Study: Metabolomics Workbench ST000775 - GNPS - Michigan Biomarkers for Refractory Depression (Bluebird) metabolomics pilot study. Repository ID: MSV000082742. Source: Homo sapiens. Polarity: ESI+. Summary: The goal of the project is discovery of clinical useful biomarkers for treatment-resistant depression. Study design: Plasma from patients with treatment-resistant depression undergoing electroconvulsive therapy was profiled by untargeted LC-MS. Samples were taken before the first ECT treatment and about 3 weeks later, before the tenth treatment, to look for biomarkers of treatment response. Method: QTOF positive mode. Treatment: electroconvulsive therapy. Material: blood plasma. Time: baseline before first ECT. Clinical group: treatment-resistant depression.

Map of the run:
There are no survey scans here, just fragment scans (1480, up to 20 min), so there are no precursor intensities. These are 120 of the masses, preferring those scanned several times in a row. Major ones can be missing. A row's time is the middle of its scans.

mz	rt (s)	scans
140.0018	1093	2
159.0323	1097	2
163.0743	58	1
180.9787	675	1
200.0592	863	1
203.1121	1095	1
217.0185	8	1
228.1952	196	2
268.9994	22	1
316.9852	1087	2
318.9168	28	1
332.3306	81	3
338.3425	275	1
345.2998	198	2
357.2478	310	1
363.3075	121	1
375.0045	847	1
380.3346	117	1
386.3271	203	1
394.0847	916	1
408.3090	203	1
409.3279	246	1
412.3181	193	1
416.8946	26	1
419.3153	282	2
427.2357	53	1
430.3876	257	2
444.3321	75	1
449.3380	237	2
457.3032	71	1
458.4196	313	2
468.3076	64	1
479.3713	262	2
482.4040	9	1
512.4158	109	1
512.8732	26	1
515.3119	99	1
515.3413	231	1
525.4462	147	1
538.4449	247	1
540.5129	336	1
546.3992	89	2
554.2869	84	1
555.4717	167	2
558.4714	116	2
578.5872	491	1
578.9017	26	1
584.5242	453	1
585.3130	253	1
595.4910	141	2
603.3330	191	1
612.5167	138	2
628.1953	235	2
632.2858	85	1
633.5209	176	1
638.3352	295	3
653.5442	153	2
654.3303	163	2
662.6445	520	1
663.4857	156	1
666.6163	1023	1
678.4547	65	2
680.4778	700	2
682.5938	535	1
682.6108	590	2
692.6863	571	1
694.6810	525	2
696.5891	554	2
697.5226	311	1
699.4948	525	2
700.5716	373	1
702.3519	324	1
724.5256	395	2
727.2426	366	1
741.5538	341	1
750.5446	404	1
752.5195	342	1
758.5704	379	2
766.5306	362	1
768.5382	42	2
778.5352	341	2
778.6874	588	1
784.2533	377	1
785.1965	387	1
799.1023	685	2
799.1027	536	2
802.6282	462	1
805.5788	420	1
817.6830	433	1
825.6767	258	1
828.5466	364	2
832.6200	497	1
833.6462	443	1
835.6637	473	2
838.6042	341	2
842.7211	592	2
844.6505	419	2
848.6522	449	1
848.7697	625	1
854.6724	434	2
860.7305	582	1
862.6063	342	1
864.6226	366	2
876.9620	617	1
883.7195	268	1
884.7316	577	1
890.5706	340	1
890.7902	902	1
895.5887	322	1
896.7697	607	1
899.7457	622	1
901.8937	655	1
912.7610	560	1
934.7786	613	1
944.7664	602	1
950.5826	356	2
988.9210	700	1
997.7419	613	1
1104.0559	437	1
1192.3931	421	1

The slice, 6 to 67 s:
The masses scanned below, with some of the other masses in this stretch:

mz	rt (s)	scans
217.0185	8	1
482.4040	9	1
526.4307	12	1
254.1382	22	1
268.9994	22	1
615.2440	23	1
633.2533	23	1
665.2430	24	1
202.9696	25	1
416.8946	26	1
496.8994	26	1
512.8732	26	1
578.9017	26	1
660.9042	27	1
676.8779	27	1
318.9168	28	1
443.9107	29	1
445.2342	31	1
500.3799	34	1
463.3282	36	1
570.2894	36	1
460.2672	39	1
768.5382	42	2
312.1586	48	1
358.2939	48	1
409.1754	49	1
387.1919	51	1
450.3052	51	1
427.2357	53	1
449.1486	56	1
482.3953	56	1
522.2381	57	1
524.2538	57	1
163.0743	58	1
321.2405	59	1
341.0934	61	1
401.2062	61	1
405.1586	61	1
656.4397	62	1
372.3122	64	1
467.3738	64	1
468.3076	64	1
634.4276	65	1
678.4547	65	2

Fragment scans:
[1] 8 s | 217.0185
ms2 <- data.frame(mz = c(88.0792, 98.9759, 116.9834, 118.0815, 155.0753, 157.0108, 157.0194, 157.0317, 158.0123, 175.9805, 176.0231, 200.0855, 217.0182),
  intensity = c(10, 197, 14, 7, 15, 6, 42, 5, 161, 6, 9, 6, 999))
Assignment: Reads as iron adduct ion (FeC10H11NO+). Confidence 0.55.

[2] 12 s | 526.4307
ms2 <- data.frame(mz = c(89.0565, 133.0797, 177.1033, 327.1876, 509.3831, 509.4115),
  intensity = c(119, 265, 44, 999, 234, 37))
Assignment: Ion formula C27H60NO8+; adduct and structure open. This scan alone may not settle the call.

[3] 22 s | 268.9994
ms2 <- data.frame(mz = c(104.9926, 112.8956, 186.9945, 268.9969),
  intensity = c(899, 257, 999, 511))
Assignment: Reads as salt cluster ion (C6H9O6Na4+). Confidence 0.97.

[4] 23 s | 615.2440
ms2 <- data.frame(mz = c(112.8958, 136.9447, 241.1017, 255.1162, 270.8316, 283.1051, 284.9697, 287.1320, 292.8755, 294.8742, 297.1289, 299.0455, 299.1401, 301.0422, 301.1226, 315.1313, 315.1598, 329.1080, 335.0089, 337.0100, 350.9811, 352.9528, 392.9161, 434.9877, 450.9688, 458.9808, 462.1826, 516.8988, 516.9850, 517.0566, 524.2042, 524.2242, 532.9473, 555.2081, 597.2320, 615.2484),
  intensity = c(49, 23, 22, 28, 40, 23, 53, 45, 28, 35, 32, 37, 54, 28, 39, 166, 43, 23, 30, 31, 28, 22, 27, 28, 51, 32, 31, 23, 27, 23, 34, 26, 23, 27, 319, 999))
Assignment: Tentative composition C33H35N4O8+. Confidence 0.81.
Structure candidates for C33H34N4O8 [M+H]+, most likely first:
- COc1cc(-c2ccc(N3CCCN(c4ccc(-c5cc(OC)c(C(=O)O)c(OC)c5)cn4)CC3)nc2)cc(OC)c1C(=O)O (39%)
- none of these (61%)
Assigned peaks:
- 255.1162: C20H15+
- 283.1051: C11H15N4O5+
- 299.1401: C17H19N2O3+
- 301.1226: C21H17O2+
- 315.1313: C12H19N4O6+
- 462.1826: C29H24N3O3+
- 597.2320: C33H33N4O7+ (loss of H2O)
- 615.2484: precursor

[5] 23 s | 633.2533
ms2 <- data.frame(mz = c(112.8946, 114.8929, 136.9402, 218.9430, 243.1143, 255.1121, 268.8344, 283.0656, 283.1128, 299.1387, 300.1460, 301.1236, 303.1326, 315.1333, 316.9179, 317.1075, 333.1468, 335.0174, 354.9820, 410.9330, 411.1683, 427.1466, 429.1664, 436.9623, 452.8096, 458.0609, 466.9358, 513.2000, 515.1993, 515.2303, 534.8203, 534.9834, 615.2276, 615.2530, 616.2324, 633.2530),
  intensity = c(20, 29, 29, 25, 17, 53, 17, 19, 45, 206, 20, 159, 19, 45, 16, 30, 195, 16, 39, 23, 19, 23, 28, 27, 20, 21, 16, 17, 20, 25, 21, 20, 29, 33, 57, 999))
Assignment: Ion C33H37N4O9+, likely [M+H]+ of C33H36N4O9; structure open. Confidence 0.86. Likely class: Tetrapyrroles and derivatives.
Assigned peaks:
- 243.1143: C14H15N2O2+
- 255.1121: C15H15N2O2+
- 299.1387: C17H19N2O3+
- 300.1460: C14H22NO6+
- 303.1326: C16H19N2O4+
- 315.1333: C17H19N2O4+
- 427.1466: C17H23N4O9+
- 429.1664: C22H25N2O7+
- 458.0609: C25H14O9+•
- 515.1993: C26H31N2O9+
- 616.2324: C33H34N3O9+ (loss of NH3)
- 633.2530: precursor

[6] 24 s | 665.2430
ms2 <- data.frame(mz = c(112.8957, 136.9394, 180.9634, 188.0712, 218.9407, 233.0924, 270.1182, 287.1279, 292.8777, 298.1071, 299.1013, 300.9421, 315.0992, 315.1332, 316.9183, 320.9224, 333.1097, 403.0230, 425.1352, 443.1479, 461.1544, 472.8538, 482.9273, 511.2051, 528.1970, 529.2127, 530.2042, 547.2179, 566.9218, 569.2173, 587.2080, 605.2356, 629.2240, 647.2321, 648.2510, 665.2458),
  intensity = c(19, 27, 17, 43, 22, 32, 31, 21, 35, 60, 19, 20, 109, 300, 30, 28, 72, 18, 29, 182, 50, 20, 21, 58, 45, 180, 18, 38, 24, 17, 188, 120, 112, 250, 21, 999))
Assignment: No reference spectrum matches. Candidate ion formulas, none certain: C33H37N4O11+ 0.17. Precursor loses H2O to 647.2321, 2 H2O to 629.2240.

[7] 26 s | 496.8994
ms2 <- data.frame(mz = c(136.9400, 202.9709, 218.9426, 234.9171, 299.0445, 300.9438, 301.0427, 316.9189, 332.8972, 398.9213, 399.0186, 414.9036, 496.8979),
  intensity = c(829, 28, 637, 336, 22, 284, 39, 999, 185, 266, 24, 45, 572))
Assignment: Reads as inorganic or metal-containing ion. Confidence 0.80.

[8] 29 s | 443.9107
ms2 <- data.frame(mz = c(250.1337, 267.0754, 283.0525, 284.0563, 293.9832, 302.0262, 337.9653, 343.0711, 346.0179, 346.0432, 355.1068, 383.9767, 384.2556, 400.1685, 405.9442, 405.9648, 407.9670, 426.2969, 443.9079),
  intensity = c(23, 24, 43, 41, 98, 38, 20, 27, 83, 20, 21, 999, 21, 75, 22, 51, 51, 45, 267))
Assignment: Reads as inorganic or metal-containing ion. Confidence 0.80.

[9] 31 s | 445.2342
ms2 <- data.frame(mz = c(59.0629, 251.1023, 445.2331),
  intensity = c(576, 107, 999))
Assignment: Tentative composition C24H33N2O6+. Another ion of the same compound would help confirm this.

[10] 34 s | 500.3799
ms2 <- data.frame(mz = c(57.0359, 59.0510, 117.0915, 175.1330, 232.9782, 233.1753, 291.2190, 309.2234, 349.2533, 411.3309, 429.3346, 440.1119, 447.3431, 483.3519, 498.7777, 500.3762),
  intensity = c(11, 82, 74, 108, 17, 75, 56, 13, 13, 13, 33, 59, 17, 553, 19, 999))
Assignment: [M+NH4]+ of C24H50O9; a weak lead is PPG (8), CC(O)COC(C)COC(C)COC(C)COC(C)COC(C)COC(C)COC(C)CO or something close to it. Confidence 0.66. Likely class: Organooxygen compounds.
Structure candidates for C24H50O9 [M+NH4]+, most likely first:
- PPG (8), CC(O)COC(C)COC(C)COC(C)COC(C)COC(C)COC(C)COC(C)CO (19%)
- CC(O)COC(C)COC(C)COC(C)COCC(C)OCC(C)OCC(C)OCC(C)O (7%)
- OCCCOCCCOCCCOCCCOCCCOCCCOCCCOCCCO (6%)
- none of these (68%)
Assigned peaks:
- 117.0915: C6H13O2+
- 175.1330: C9H19O3+
- 233.1753: C12H25O4+
- 483.3519: C24H51O9+ (loss of NH3)
- 500.3762: precursor

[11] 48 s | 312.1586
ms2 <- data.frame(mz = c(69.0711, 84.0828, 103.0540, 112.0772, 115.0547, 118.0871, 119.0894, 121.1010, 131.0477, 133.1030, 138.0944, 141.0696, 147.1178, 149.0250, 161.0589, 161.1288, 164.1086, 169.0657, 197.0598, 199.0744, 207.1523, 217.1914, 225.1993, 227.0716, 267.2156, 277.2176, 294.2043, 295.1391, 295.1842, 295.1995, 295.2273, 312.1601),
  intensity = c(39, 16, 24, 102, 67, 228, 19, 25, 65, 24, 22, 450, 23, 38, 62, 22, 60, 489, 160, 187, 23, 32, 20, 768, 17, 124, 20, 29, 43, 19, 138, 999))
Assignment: Likely Piperettine, O=C(C=CC=CC=Cc1ccc2c(c1)OCO2)N1CCCCC1 (C19H21NO3, [M+H]+). Confidence 0.71. Likely class: Benzodioxoles.
Structure candidates for C19H21NO3 [M+H]+, most likely first:
- Piperettine, O=C(C=CC=CC=Cc1ccc2c(c1)OCO2)N1CCCCC1 (71%)
- none of these (29%)
Assigned peaks:
- 69.0711: C5H9+
- 115.0547: C9H7+
- 118.0871: C5H12NO2+
- 141.0696: C11H9+
- 161.0589: C10H9O2+
- 169.0657: C12H9O+
- 197.0598: C13H9O2+
- 199.0744: C13H11O2+ from *C=CC=CC=Cc1ccc2c(c1)OCO2
- 227.0716: C14H11O3+ from *C(=O)C=CC=CC=Cc1ccc2c(c1)OCO2
- 312.1601: precursor

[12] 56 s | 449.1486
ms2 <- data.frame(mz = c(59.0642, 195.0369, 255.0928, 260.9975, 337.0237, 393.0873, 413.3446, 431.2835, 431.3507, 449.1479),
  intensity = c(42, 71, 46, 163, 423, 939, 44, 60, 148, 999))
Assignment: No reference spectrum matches. Candidate ion formulas, none certain: C20H25N4O6S+ 0.10. Precursor loses C4H8 to 393.0873.

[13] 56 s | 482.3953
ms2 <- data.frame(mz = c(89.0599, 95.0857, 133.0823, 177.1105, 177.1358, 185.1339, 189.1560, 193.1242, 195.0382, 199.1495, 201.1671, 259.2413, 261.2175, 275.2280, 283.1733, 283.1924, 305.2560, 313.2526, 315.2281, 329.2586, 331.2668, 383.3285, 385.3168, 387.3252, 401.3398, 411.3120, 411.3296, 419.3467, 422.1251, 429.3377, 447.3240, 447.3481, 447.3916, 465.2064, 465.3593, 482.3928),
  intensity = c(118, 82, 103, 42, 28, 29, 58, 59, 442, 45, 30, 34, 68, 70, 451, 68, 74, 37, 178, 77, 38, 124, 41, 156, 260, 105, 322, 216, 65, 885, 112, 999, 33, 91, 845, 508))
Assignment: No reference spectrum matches. No confident formula. By mass alone: 95.0857 C7H11+, 89.0599 C4H9O2+.

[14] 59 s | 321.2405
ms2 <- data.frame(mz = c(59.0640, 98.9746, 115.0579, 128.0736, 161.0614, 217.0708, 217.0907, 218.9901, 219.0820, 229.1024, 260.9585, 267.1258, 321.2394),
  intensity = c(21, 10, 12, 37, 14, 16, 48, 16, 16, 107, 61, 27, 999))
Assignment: Tentative composition C18H34NaO3+. Another ion of the same compound would help confirm this.

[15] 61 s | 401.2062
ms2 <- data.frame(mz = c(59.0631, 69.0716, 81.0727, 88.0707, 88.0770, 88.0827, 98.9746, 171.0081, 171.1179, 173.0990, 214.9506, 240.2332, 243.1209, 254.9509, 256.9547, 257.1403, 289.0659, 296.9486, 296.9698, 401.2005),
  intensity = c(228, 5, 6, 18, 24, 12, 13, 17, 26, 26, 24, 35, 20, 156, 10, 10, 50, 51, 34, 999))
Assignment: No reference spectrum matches. No confident formula. By mass alone: 171.1179 C13H15+, 88.0770 C4H10NO+.

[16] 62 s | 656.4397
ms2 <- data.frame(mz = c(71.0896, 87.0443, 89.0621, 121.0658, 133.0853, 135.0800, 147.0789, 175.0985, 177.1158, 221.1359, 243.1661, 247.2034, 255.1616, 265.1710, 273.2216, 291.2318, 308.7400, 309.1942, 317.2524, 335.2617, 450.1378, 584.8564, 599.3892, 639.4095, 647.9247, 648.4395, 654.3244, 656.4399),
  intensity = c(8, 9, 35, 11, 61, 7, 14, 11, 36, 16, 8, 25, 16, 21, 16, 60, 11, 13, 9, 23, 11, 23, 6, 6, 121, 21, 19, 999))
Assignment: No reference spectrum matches. No confident formula. By mass alone: 121.0658 C8H9O+, 87.0443 C4H7O2+.

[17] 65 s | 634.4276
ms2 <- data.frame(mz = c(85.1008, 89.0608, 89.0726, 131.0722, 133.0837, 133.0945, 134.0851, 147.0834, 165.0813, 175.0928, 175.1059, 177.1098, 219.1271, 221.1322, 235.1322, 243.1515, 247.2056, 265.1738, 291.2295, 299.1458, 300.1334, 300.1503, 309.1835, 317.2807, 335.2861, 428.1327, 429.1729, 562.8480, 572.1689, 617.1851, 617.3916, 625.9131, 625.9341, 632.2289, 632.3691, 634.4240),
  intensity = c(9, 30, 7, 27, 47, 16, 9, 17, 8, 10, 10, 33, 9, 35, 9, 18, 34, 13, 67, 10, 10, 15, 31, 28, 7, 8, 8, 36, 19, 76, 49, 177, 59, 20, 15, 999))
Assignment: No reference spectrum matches. No confident formula. By mass alone: 89.0608 C4H9O2+, 85.1008 C6H13+. Commonly read as 89.0608 (polyethylene glycol unit), though other structures fit.

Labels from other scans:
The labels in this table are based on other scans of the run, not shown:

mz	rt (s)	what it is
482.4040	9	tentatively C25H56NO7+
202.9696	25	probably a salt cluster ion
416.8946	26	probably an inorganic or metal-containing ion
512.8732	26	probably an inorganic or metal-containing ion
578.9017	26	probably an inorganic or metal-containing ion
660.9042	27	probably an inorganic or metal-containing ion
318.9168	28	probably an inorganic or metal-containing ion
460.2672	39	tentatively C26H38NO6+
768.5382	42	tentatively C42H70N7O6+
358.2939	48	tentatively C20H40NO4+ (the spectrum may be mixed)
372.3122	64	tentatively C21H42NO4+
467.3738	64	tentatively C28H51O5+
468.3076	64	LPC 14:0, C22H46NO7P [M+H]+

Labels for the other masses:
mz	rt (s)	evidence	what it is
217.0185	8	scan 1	probably an iron adduct ion
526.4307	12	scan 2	probably C27H60NO8+
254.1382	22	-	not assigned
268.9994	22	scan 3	probably a salt cluster ion
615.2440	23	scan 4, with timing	probably [M+H-H2O]+ of the molecule that gives 633.2533 (C33H36N4O9)
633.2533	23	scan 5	probably C33H36N4O9 [M+H]+
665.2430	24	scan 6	not assigned
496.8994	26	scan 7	probably an inorganic or metal-containing ion
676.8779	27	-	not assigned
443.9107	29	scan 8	probably an inorganic or metal-containing ion
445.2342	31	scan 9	tentatively C24H33N2O6+
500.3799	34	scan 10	tentatively PPG (8) or an isomer, C24H50O9 [M+NH4]+, usually a lab contaminant
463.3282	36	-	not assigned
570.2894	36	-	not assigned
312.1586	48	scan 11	likely Piperettine, C19H21NO3 [M+H]+
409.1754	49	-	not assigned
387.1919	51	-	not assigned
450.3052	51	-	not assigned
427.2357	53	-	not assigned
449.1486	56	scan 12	not assigned
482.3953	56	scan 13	not assigned
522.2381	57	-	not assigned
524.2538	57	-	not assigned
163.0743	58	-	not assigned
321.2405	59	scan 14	tentatively C18H34NaO3+
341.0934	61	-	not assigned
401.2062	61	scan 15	not assigned
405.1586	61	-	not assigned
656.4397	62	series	likely a PEG-type polymer or detergent, one of a series 44.026 Da apart in neutral mass
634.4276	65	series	likely a PEG-type polymer or detergent, one of a series 44.026 Da apart in neutral mass
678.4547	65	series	likely a PEG-type polymer or detergent, one of a series 44.026 Da apart in neutral mass

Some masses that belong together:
- At 23 s, 2 masses probably come from one molecule, C33H36N4O9: 633.2533 [M+H]+ and 615.2440 [M+H-H2O]+.